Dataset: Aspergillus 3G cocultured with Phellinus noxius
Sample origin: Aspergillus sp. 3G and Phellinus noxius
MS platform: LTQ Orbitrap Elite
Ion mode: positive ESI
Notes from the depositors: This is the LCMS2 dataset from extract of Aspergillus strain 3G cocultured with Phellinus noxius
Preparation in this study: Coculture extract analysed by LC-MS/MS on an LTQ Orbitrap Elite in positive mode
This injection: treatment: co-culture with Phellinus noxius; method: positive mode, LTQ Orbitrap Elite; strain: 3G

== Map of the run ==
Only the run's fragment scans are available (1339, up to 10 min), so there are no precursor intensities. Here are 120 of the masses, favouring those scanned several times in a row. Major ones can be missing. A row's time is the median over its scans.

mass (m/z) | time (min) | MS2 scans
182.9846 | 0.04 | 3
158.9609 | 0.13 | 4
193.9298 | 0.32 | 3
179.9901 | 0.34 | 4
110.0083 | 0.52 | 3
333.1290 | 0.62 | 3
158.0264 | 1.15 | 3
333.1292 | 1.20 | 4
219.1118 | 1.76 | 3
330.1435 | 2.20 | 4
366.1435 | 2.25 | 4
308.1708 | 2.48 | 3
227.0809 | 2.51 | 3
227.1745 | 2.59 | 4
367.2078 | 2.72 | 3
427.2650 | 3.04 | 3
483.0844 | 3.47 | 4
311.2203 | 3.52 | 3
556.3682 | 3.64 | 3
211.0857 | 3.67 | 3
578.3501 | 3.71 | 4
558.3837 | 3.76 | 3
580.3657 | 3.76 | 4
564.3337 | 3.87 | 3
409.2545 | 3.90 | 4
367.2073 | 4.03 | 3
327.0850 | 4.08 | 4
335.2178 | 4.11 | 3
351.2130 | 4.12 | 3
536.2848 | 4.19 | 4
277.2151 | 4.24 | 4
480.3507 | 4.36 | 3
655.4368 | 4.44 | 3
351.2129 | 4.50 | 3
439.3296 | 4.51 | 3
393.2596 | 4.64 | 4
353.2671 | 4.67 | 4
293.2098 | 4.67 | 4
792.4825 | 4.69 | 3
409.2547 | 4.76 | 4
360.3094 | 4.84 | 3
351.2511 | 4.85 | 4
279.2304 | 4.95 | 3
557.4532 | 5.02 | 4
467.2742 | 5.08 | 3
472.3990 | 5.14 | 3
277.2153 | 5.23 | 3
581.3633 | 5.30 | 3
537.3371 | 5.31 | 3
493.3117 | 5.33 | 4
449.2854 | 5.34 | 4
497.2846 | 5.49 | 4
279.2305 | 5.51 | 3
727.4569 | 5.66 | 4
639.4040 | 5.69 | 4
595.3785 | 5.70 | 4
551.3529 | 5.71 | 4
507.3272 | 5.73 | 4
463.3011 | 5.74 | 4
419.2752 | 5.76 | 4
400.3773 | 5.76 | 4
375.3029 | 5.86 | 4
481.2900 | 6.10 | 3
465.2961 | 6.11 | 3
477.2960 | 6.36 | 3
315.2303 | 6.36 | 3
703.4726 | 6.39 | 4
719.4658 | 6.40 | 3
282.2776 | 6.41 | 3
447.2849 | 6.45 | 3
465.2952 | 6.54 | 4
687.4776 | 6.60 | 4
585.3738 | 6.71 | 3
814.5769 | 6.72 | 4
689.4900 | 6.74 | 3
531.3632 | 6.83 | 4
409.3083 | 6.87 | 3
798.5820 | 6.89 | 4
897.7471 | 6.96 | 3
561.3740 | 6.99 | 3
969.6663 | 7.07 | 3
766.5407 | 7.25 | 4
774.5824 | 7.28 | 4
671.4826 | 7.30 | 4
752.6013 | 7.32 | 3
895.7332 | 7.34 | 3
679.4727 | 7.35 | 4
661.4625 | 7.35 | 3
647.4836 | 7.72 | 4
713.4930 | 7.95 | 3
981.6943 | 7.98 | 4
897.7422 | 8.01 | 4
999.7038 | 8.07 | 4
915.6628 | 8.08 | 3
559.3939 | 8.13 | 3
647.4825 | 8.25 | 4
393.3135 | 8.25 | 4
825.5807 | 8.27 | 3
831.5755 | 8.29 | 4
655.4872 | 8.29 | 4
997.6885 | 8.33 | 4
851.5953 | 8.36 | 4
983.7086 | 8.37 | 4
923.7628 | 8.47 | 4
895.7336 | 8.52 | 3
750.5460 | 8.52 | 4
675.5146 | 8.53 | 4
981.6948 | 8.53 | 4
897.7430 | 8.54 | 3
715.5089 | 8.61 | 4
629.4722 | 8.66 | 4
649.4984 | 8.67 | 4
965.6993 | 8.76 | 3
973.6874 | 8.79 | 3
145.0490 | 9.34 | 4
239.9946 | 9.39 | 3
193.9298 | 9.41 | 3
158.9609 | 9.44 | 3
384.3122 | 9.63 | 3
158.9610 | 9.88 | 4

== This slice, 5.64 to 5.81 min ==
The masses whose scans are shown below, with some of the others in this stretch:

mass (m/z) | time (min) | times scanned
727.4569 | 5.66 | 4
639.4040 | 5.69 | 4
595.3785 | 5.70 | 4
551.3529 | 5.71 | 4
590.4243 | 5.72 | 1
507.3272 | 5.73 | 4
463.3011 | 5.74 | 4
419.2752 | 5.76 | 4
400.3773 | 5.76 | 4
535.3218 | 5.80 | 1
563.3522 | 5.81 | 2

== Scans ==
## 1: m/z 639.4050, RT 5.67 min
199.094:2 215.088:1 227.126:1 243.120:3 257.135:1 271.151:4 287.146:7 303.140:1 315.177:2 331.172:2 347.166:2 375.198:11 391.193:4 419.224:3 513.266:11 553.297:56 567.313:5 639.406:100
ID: Ion formula probably C33H60NaO10+.
Annotated peaks: 639.406 = precursor | 567.313 = C28H48NaO10+ (loss of C5H12) | 553.297 = C27H46NaO10+ (loss of C6H14) | 513.266 = C24H42NaO10+ | 419.224 = C18H36NaO9+ | 391.193 = C16H32NaO9+ | 375.198 = C16H32NaO8+ | 331.172 = C14H28NaO7+ | 287.146 = C12H24NaO6+ | 271.151 = C12H24NaO5+ | 243.120 = C10H20NaO5+

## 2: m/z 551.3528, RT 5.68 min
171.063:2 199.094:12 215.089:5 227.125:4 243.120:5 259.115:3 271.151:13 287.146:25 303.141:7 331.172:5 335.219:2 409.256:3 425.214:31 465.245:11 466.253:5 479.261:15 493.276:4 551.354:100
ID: Ion C29H52NaO8+, likely [M+Na]+ of C29H52O8; structure open. Likely class: Benzene and substituted derivatives.
Annotated peaks: 551.354 = precursor | 493.276 = C25H42NaO8+ (loss of C4H10) | 479.261 = C24H40NaO8+ (loss of C5H12) | 466.253 = C23H39NaO8+• | 465.245 = C23H38NaO8+ (loss of C6H14) | 425.214 = C20H34NaO8+ | 409.256 = C21H38NaO6+ | 335.219 = C18H32NaO4+ | 331.172 = C14H28NaO7+ | 303.141 = C12H24NaO7+ | 287.146 = C12H24NaO6+ | 271.151 = C12H24NaO5+ | 259.115 = C10H20NaO6+ | 243.120 = C10H20NaO5+ | 227.125 = C10H20NaO4+ | 215.089 = C8H16NaO5+ | 199.094 = C8H16NaO4+ | 171.063 = C6H12NaO4+

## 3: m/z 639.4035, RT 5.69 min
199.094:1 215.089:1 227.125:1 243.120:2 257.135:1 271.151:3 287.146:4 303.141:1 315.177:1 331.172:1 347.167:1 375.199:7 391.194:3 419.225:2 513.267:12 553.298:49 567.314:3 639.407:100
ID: Ion formula probably C33H60NaO10+.
Annotated peaks: 639.407 = precursor | 567.314 = C28H48NaO10+ (loss of C5H12) | 553.298 = C27H46NaO10+ (loss of C6H14) | 513.267 = C24H42NaO10+ | 419.225 = C18H36NaO9+ | 391.194 = C16H32NaO9+ | 375.199 = C16H32NaO8+ | 287.146 = C12H24NaO6+ | 271.151 = C12H24NaO5+ | 243.120 = C10H20NaO5+

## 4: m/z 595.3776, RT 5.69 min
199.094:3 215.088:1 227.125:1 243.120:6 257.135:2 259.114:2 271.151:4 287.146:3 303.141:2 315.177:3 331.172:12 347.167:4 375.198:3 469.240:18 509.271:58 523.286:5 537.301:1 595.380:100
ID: Ion C31H56NaO9+, likely [M+Na]+ of C31H56O9; structure open. Likely class: Benzene and substituted derivatives.
Annotated peaks: 595.380 = precursor | 523.286 = C26H44NaO9+ (loss of C5H12) | 509.271 = C25H42NaO9+ (loss of C6H14) | 469.240 = C22H38NaO9+ | 375.198 = C16H32NaO8+ | 347.167 = C14H28NaO8+ | 331.172 = C14H28NaO7+ | 315.177 = C14H28NaO6+ | 287.146 = C12H24NaO6+ | 271.151 = C12H24NaO5+ | 243.120 = C10H20NaO5+ | 199.094 = C8H16NaO4+
Ranked candidates for C31H56O9 [M+Na]+: CCCCCCC(C)(C)c1ccc(OCCOCCOCCOCCOCCOCCOCCOCCO)cc1 (0.24) | CCC(C)(C)CC(C)(C)c1ccc(OCCOCCOCCOCCOCCOCCOCCOCCO)cc1 (in silico) (0.04) | CCC(C)CCC(CC)c1ccc(OCCOCCOCCOCCOCCOCCOCCOCCO)cc1 (0.03) | not listed (0.69)

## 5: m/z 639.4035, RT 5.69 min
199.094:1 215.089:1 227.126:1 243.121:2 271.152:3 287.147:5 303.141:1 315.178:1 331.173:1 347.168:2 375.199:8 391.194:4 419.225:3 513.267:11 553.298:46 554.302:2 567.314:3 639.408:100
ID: Ion formula probably C33H60NaO10+.
Annotated peaks: 639.408 = precursor | 567.314 = C28H48NaO10+ (loss of C5H12) | 553.298 = C27H46NaO10+ (loss of C6H14) | 513.267 = C24H42NaO10+ | 419.225 = C18H36NaO9+ | 391.194 = C16H32NaO9+ | 375.199 = C16H32NaO8+ | 287.147 = C12H24NaO6+ | 271.152 = C12H24NaO5+

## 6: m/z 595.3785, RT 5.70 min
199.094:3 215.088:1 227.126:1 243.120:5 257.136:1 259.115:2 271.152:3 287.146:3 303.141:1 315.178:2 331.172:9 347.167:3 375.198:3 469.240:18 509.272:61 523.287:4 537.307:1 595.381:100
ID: Ion C31H56NaO9+, likely [M+Na]+ of C31H56O9; structure open. Likely class: Benzene and substituted derivatives.
Annotated peaks: 595.381 = precursor | 523.287 = C26H44NaO9+ (loss of C5H12) | 509.272 = C25H42NaO9+ (loss of C6H14) | 469.240 = C22H38NaO9+ | 375.198 = C16H32NaO8+ | 347.167 = C14H28NaO8+ | 331.172 = C14H28NaO7+ | 287.146 = C12H24NaO6+ | 271.152 = C12H24NaO5+ | 243.120 = C10H20NaO5+ | 199.094 = C8H16NaO4+
Ranked candidates for C31H56O9 [M+Na]+: CCCCCCC(C)(C)c1ccc(OCCOCCOCCOCCOCCOCCOCCOCCO)cc1 (0.24) | CCC(C)(C)CC(C)(C)c1ccc(OCCOCCOCCOCCOCCOCCOCCOCCO)cc1 (in silico) (0.04) | CCC(C)CCC(CC)c1ccc(OCCOCCOCCOCCOCCOCCOCCOCCO)cc1 (0.03) | not listed (0.69)

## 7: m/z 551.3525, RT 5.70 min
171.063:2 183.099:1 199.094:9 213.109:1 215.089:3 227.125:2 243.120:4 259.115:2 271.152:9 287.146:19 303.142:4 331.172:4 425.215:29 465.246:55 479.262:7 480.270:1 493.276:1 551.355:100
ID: Ion C29H52NaO8+, likely [M+Na]+ of C29H52O8; structure open. Likely class: Benzene and substituted derivatives.
Annotated peaks: 551.355 = precursor | 479.262 = C24H40NaO8+ (loss of C5H12) | 465.246 = C23H38NaO8+ (loss of C6H14) | 425.215 = C20H34NaO8+ | 331.172 = C14H28NaO7+ | 303.142 = C12H24NaO7+ | 287.146 = C12H24NaO6+ | 271.152 = C12H24NaO5+ | 243.120 = C10H20NaO5+ | 227.125 = C10H20NaO4+ | 215.089 = C8H16NaO5+ | 199.094 = C8H16NaO4+

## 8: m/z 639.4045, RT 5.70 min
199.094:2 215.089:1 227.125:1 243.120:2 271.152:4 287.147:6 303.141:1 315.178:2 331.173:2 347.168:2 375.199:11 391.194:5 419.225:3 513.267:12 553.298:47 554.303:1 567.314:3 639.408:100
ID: Ion formula probably C33H60NaO10+.
Annotated peaks: 639.408 = precursor | 567.314 = C28H48NaO10+ (loss of C5H12) | 553.298 = C27H46NaO10+ (loss of C6H14) | 513.267 = C24H42NaO10+ | 419.225 = C18H36NaO9+ | 391.194 = C16H32NaO9+ | 375.199 = C16H32NaO8+ | 347.168 = C14H28NaO8+ | 287.147 = C12H24NaO6+ | 271.152 = C12H24NaO5+ | 243.120 = C10H20NaO5+

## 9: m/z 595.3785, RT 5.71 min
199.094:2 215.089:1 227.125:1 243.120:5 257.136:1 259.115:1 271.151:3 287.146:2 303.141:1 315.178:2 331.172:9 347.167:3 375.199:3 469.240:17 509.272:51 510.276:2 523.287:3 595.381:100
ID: Ion C31H56NaO9+, likely [M+Na]+ of C31H56O9; structure open. Likely class: Benzene and substituted derivatives.
Annotated peaks: 595.381 = precursor | 523.287 = C26H44NaO9+ (loss of C5H12) | 509.272 = C25H42NaO9+ (loss of C6H14) | 469.240 = C22H38NaO9+ | 375.199 = C16H32NaO8+ | 347.167 = C14H28NaO8+ | 331.172 = C14H28NaO7+ | 287.146 = C12H24NaO6+ | 271.151 = C12H24NaO5+ | 243.120 = C10H20NaO5+ | 199.094 = C8H16NaO4+
Ranked candidates for C31H56O9 [M+Na]+: CCCCCCC(C)(C)c1ccc(OCCOCCOCCOCCOCCOCCOCCOCCO)cc1 (0.24) | CCC(C)(C)CC(C)(C)c1ccc(OCCOCCOCCOCCOCCOCCOCCOCCO)cc1 (in silico) (0.04) | CCC(C)CCC(CC)c1ccc(OCCOCCOCCOCCOCCOCCOCCOCCO)cc1 (0.03) | not listed (0.69)

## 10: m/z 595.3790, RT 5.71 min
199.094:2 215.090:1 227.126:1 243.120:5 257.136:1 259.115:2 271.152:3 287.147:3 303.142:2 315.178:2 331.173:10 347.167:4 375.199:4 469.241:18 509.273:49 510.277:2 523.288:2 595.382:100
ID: Ion C31H56NaO9+, likely [M+Na]+ of C31H56O9; structure open. Likely class: Benzene and substituted derivatives.
Annotated peaks: 595.382 = precursor | 523.288 = C26H44NaO9+ (loss of C5H12) | 509.273 = C25H42NaO9+ (loss of C6H14) | 469.241 = C22H38NaO9+ | 375.199 = C16H32NaO8+ | 347.167 = C14H28NaO8+ | 331.173 = C14H28NaO7+ | 315.178 = C14H28NaO6+ | 287.147 = C12H24NaO6+ | 271.152 = C12H24NaO5+ | 243.120 = C10H20NaO5+ | 199.094 = C8H16NaO4+
Ranked candidates for C31H56O9 [M+Na]+: CCCCCCC(C)(C)c1ccc(OCCOCCOCCOCCOCCOCCOCCOCCO)cc1 (0.24) | CCC(C)(C)CC(C)(C)c1ccc(OCCOCCOCCOCCOCCOCCOCCOCCO)cc1 (in silico) (0.04) | CCC(C)CCC(CC)c1ccc(OCCOCCOCCOCCOCCOCCOCCOCCO)cc1 (0.03) | not listed (0.69)

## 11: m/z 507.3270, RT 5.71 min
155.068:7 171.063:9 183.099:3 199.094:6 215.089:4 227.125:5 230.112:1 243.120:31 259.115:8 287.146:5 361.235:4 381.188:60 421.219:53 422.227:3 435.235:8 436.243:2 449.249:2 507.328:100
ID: Ion C27H48NaO7+, likely [M+Na]+ of C27H48O7; structure open.
Annotated peaks: 507.328 = precursor | 435.235 = C22H36NaO7+ (loss of C5H12) | 421.219 = C21H34NaO7+ (loss of C6H14) | 381.188 = C18H30NaO7+ | 361.235 = C20H34NaO4+ | 287.146 = C12H24NaO6+ | 259.115 = C10H20NaO6+ | 243.120 = C10H20NaO5+ | 227.125 = C10H20NaO4+ | 215.089 = C8H16NaO5+ | 199.094 = C8H16NaO4+ | 183.099 = C8H16NaO3+ | 171.063 = C6H12NaO4+ | 155.068 = C6H12NaO3+
Ranked candidates for C27H48O7 [M+Na]+: CCCCCCC(C)(C)c1ccc(OCCOCCOCCOCCOCCOCCO)cc1 (0.19) | CCC(C)(CC(C)(C)C)c1ccc(OCCOCCOCCOCCOCCOCCO)cc1 (in silico) (0.04) | CCCCCC(C)(CC)c1ccc(OCCOCCOCCOCCOCCOCCO)cc1 (0.03) | CCC(C)(C)CC(C)(C)c1ccc(OCCOCCOCCOCCOCCOCCO)cc1 (in silico) (0.03) | not listed (0.71)

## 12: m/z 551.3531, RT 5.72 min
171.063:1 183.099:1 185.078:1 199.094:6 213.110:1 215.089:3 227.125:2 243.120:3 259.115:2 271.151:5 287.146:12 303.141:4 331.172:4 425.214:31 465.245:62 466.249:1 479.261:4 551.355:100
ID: Ion C29H52NaO8+, likely [M+Na]+ of C29H52O8; structure open. Likely class: Benzene and substituted derivatives.
Annotated peaks: 551.355 = precursor | 479.261 = C24H40NaO8+ (loss of C5H12) | 465.245 = C23H38NaO8+ (loss of C6H14) | 425.214 = C20H34NaO8+ | 331.172 = C14H28NaO7+ | 303.141 = C12H24NaO7+ | 287.146 = C12H24NaO6+ | 271.151 = C12H24NaO5+ | 243.120 = C10H20NaO5+ | 215.089 = C8H16NaO5+ | 199.094 = C8H16NaO4+

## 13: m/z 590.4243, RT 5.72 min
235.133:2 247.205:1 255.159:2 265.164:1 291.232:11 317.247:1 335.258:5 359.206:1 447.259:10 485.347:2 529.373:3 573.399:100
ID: Appears at about the same time as scan 4, and together they fit one molecule, C31H56O9, as [M+Na]+ there and [M+NH4]+ here. So this ion is probably C31H60NO9+.
Annotated peaks: 573.399 = C31H57O9+ (loss of NH3) | 447.259 = C22H39O9+ | 291.232 = C19H31O2+
Ranked candidates for C31H56O9 [M+NH4]+: CCCCCCCCCc1ccc(OCCOCCOCCOCCOCCOCCOCCOCCO)cc1 (0.13) | CCCCCCC(C)(C)c1ccc(OCCOCCOCCOCCOCCOCCOCCOCCO)cc1 (0.07) | not listed (0.80)

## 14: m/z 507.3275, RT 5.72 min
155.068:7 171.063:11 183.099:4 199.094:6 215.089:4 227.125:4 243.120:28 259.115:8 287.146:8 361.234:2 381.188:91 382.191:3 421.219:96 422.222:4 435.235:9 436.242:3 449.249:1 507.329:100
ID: Ion C27H48NaO7+, likely [M+Na]+ of C27H48O7; structure open.
Annotated peaks: 507.329 = precursor | 435.235 = C22H36NaO7+ (loss of C5H12) | 421.219 = C21H34NaO7+ (loss of C6H14) | 381.188 = C18H30NaO7+ | 287.146 = C12H24NaO6+ | 259.115 = C10H20NaO6+ | 243.120 = C10H20NaO5+ | 227.125 = C10H20NaO4+ | 199.094 = C8H16NaO4+ | 171.063 = C6H12NaO4+ | 155.068 = C6H12NaO3+
Ranked candidates for C27H48O7 [M+Na]+: CCCCCCC(C)(C)c1ccc(OCCOCCOCCOCCOCCOCCO)cc1 (0.19) | CCC(C)(CC(C)(C)C)c1ccc(OCCOCCOCCOCCOCCOCCO)cc1 (in silico) (0.04) | CCCCCC(C)(CC)c1ccc(OCCOCCOCCOCCOCCOCCO)cc1 (0.03) | CCC(C)(C)CC(C)(C)c1ccc(OCCOCCOCCOCCOCCOCCO)cc1 (in silico) (0.03) | not listed (0.71)

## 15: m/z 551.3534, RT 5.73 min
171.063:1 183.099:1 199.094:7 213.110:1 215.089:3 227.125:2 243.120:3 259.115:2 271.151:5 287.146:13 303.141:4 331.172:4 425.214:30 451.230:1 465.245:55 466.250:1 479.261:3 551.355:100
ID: Ion C29H52NaO8+, likely [M+Na]+ of C29H52O8; structure open. Likely class: Benzene and substituted derivatives.
Annotated peaks: 551.355 = precursor | 479.261 = C24H40NaO8+ (loss of C5H12) | 465.245 = C23H38NaO8+ (loss of C6H14) | 425.214 = C20H34NaO8+ | 331.172 = C14H28NaO7+ | 303.141 = C12H24NaO7+ | 287.146 = C12H24NaO6+ | 271.151 = C12H24NaO5+ | 243.120 = C10H20NaO5+ | 215.089 = C8H16NaO5+ | 199.094 = C8H16NaO4+

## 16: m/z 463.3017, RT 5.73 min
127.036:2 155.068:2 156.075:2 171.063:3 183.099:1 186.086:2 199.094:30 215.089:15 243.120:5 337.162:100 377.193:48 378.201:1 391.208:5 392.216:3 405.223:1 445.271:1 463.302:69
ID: Tentatively CCCCCCC(C)(C)c1ccc(OCCOCCOCCOCCOCCO)cc1 or a related isomer (C25H44O6, [M+Na]+). Likely class: Benzene and substituted derivatives.
Annotated peaks: 463.302 = precursor | 391.208 = C20H32NaO6+ (loss of C5H12) | 377.193 = C19H30NaO6+ (loss of C6H14) | 337.162 = C16H26NaO6+ | 243.120 = C10H20NaO5+ | 215.089 = C8H16NaO5+ | 199.094 = C8H16NaO4+
Ranked candidates for C25H44O6 [M+Na]+: CCCCCCC(C)(C)c1ccc(OCCOCCOCCOCCOCCO)cc1 (0.28) | CCC(C)(CC(C)(C)C)c1ccc(OCCOCCOCCOCCOCCO)cc1 (in silico) (0.04) | not listed (0.68)

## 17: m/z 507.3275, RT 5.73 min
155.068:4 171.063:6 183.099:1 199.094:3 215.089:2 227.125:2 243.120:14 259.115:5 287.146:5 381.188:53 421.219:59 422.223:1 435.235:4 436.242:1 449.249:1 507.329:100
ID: Ion C27H48NaO7+, likely [M+Na]+ of C27H48O7; structure open.
Annotated peaks: 507.329 = precursor | 435.235 = C22H36NaO7+ (loss of C5H12) | 421.219 = C21H34NaO7+ (loss of C6H14) | 381.188 = C18H30NaO7+ | 287.146 = C12H24NaO6+ | 259.115 = C10H20NaO6+ | 243.120 = C10H20NaO5+ | 199.094 = C8H16NaO4+ | 171.063 = C6H12NaO4+ | 155.068 = C6H12NaO3+
Ranked candidates for C27H48O7 [M+Na]+: CCCCCCC(C)(C)c1ccc(OCCOCCOCCOCCOCCOCCO)cc1 (0.19) | CCC(C)(CC(C)(C)C)c1ccc(OCCOCCOCCOCCOCCOCCO)cc1 (in silico) (0.04) | CCCCCC(C)(CC)c1ccc(OCCOCCOCCOCCOCCOCCO)cc1 (0.03) | CCC(C)(C)CC(C)(C)c1ccc(OCCOCCOCCOCCOCCOCCO)cc1 (in silico) (0.03) | not listed (0.71)

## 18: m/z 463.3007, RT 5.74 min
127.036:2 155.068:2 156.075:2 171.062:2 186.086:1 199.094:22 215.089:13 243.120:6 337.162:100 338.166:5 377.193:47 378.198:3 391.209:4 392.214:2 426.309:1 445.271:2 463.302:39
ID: Tentatively CCCCCCC(C)(C)c1ccc(OCCOCCOCCOCCOCCO)cc1 or a related isomer (C25H44O6, [M+Na]+).
Annotated peaks: 463.302 = precursor | 377.193 = C19H30NaO6+ (loss of C6H14) | 337.162 = C16H26NaO6+ | 243.120 = C10H20NaO5+ | 215.089 = C8H16NaO5+ | 199.094 = C8H16NaO4+
Ranked candidates for C25H44O6 [M+Na]+: CCCCCCC(C)(C)c1ccc(OCCOCCOCCOCCOCCO)cc1 (0.28) | CCC(C)(CC(C)(C)C)c1ccc(OCCOCCOCCOCCOCCO)cc1 (in silico) (0.04) | not listed (0.68)

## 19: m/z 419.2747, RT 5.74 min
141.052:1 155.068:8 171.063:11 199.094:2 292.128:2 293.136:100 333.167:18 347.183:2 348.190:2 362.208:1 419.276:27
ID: Ion formula probably C23H40NaO5+.
Annotated peaks: 419.276 = precursor | 333.167 = C17H26NaO5+ (loss of C6H14) | 293.136 = C14H22NaO5+ | 171.063 = C6H12NaO4+ | 155.068 = C6H12NaO3+

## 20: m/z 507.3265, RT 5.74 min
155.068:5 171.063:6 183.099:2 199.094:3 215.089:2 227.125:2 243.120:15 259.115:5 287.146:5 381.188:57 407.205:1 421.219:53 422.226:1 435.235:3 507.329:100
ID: Ion C27H48NaO7+, likely [M+Na]+ of C27H48O7; structure open.
Annotated peaks: 507.329 = precursor | 435.235 = C22H36NaO7+ (loss of C5H12) | 421.219 = C21H34NaO7+ (loss of C6H14) | 381.188 = C18H30NaO7+ | 287.146 = C12H24NaO6+ | 259.115 = C10H20NaO6+ | 243.120 = C10H20NaO5+ | 215.089 = C8H16NaO5+ | 199.094 = C8H16NaO4+ | 171.063 = C6H12NaO4+ | 155.068 = C6H12NaO3+
Ranked candidates for C27H48O7 [M+Na]+: CCCCCCC(C)(C)c1ccc(OCCOCCOCCOCCOCCOCCO)cc1 (0.19) | CCC(C)(CC(C)(C)C)c1ccc(OCCOCCOCCOCCOCCOCCO)cc1 (in silico) (0.04) | CCCCCC(C)(CC)c1ccc(OCCOCCOCCOCCOCCOCCO)cc1 (0.03) | CCC(C)(C)CC(C)(C)c1ccc(OCCOCCOCCOCCOCCOCCO)cc1 (in silico) (0.03) | not listed (0.71)

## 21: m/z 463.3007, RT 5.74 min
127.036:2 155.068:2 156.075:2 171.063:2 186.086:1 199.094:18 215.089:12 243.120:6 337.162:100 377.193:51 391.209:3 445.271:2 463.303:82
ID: Tentatively CCCCCCC(C)(C)c1ccc(OCCOCCOCCOCCOCCO)cc1 or a related isomer (C25H44O6, [M+Na]+). Likely class: Benzene and substituted derivatives.
Annotated peaks: 463.303 = precursor | 377.193 = C19H30NaO6+ (loss of C6H14) | 337.162 = C16H26NaO6+ | 243.120 = C10H20NaO5+ | 215.089 = C8H16NaO5+ | 199.094 = C8H16NaO4+
Ranked candidates for C25H44O6 [M+Na]+: CCCCCCC(C)(C)c1ccc(OCCOCCOCCOCCOCCO)cc1 (0.28) | CCC(C)(CC(C)(C)C)c1ccc(OCCOCCOCCOCCOCCO)cc1 (in silico) (0.04) | not listed (0.68)

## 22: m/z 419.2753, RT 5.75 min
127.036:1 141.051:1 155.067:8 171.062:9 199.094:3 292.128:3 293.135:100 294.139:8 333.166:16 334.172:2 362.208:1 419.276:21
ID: Ion C23H40NaO5+, likely [M+Na]+ of C23H40O5; structure open.
Annotated peaks: 419.276 = precursor | 333.166 = C17H26NaO5+ (loss of C6H14) | 293.135 = C14H22NaO5+ | 171.062 = C6H12NaO4+ | 155.067 = C6H12NaO3+

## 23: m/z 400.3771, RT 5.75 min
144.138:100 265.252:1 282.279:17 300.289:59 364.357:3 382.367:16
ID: A weak lead: Cer 24:0;O2, C24H49NO3, [M+H]+.
Annotated peaks: 382.367 = C24H48NO2+ (loss of H2O) | 300.289 = C18H38NO2+ | 282.279 = C18H36NO+ | 144.138 = C8H18NO+

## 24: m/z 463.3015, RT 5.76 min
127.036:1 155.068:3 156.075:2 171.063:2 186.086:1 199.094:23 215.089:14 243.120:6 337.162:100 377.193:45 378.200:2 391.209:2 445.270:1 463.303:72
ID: Tentatively CCCCCCC(C)(C)c1ccc(OCCOCCOCCOCCOCCO)cc1 or a related isomer (C25H44O6, [M+Na]+). Likely class: Benzene and substituted derivatives.
Annotated peaks: 463.303 = precursor | 377.193 = C19H30NaO6+ (loss of C6H14) | 337.162 = C16H26NaO6+ | 243.120 = C10H20NaO5+ | 215.089 = C8H16NaO5+ | 199.094 = C8H16NaO4+
Ranked candidates for C25H44O6 [M+Na]+: CCCCCCC(C)(C)c1ccc(OCCOCCOCCOCCOCCO)cc1 (0.28) | CCC(C)(CC(C)(C)C)c1ccc(OCCOCCOCCOCCOCCO)cc1 (in silico) (0.04) | not listed (0.68)

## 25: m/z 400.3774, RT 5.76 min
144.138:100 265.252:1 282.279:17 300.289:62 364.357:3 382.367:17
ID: A weak lead: Cer 24:0;O2, C24H49NO3, [M+H]+.
Annotated peaks: 382.367 = C24H48NO2+ (loss of H2O) | 300.289 = C18H38NO2+ | 282.279 = C18H36NO+ | 144.138 = C8H18NO+

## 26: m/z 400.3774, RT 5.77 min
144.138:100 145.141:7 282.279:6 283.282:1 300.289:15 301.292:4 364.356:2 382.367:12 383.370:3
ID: A weak lead: Cer 24:0;O2, C24H49NO3, [M+H]+.
Annotated peaks: 382.367 = C24H48NO2+ (loss of H2O) | 300.289 = C18H38NO2+ | 282.279 = C18H36NO+ | 144.138 = C8H18NO+

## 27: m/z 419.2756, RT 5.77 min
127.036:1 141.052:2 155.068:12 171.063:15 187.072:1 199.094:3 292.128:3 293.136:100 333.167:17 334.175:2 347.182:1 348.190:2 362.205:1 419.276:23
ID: Ion formula probably C23H40NaO5+. A better scan would help confirm this.
Annotated peaks: 419.276 = precursor | 333.167 = C17H26NaO5+ (loss of C6H14) | 293.136 = C14H22NaO5+ | 171.063 = C6H12NaO4+ | 155.068 = C6H12NaO3+

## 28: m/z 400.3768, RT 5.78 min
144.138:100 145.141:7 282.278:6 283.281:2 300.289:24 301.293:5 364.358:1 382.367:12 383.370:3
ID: A weak lead: Cer 24:0;O2, C24H49NO3, [M+H]+.
Annotated peaks: 382.367 = C24H48NO2+ (loss of H2O) | 300.289 = C18H38NO2+ | 282.278 = C18H36NO+ | 144.138 = C8H18NO+

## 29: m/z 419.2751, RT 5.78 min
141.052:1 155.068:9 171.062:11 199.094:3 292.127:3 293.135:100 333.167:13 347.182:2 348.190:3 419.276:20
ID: Ion C23H40NaO5+, likely [M+Na]+ of C23H40O5; structure open.
Annotated peaks: 419.276 = precursor | 333.167 = C17H26NaO5+ (loss of C6H14) | 293.135 = C14H22NaO5+ | 171.062 = C6H12NaO4+ | 155.068 = C6H12NaO3+

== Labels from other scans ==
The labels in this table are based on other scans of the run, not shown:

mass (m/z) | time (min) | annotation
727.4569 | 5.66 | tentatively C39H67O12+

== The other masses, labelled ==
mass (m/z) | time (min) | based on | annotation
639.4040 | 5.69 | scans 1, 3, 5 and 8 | tentatively C33H60NaO10+, in a PEG-type series, so probably a contaminant
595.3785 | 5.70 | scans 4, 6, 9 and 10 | probably C31H56O9 [M+Na]+, in a PEG-type series, so probably a contaminant
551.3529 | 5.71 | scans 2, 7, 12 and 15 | probably C29H52O8 [M+Na]+, in a PEG-type series, so probably a contaminant
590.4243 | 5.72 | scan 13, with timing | probably [M+NH4]+ of the molecule that gives 595.3785 (C31H56O9), in a PEG-type series, so probably a contaminant
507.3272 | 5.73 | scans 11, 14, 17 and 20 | probably C27H48O7 [M+Na]+, in a PEG-type series, so probably a contaminant
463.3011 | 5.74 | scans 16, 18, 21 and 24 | tentatively CCCCCCC(C)(C)c1ccc(OCCOCCOCCOCCOCCO)cc1 or an isomer, C25H44O6 [M+Na]+, usually a lab contaminant
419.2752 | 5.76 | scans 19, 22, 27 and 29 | probably C23H40O5 [M+Na]+, in a PEG-type series, so probably a contaminant
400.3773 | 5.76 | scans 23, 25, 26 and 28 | tentatively Cer 24:0;O2, C24H49NO3 [M+H]+
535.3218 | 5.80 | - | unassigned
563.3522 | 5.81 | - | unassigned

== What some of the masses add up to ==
- At 5.70 min, 2 masses probably come from one molecule, C31H56O9, in a PEG-type series, so probably a contaminant: 595.3785 [M+Na]+ and 590.4243 [M+NH4]+.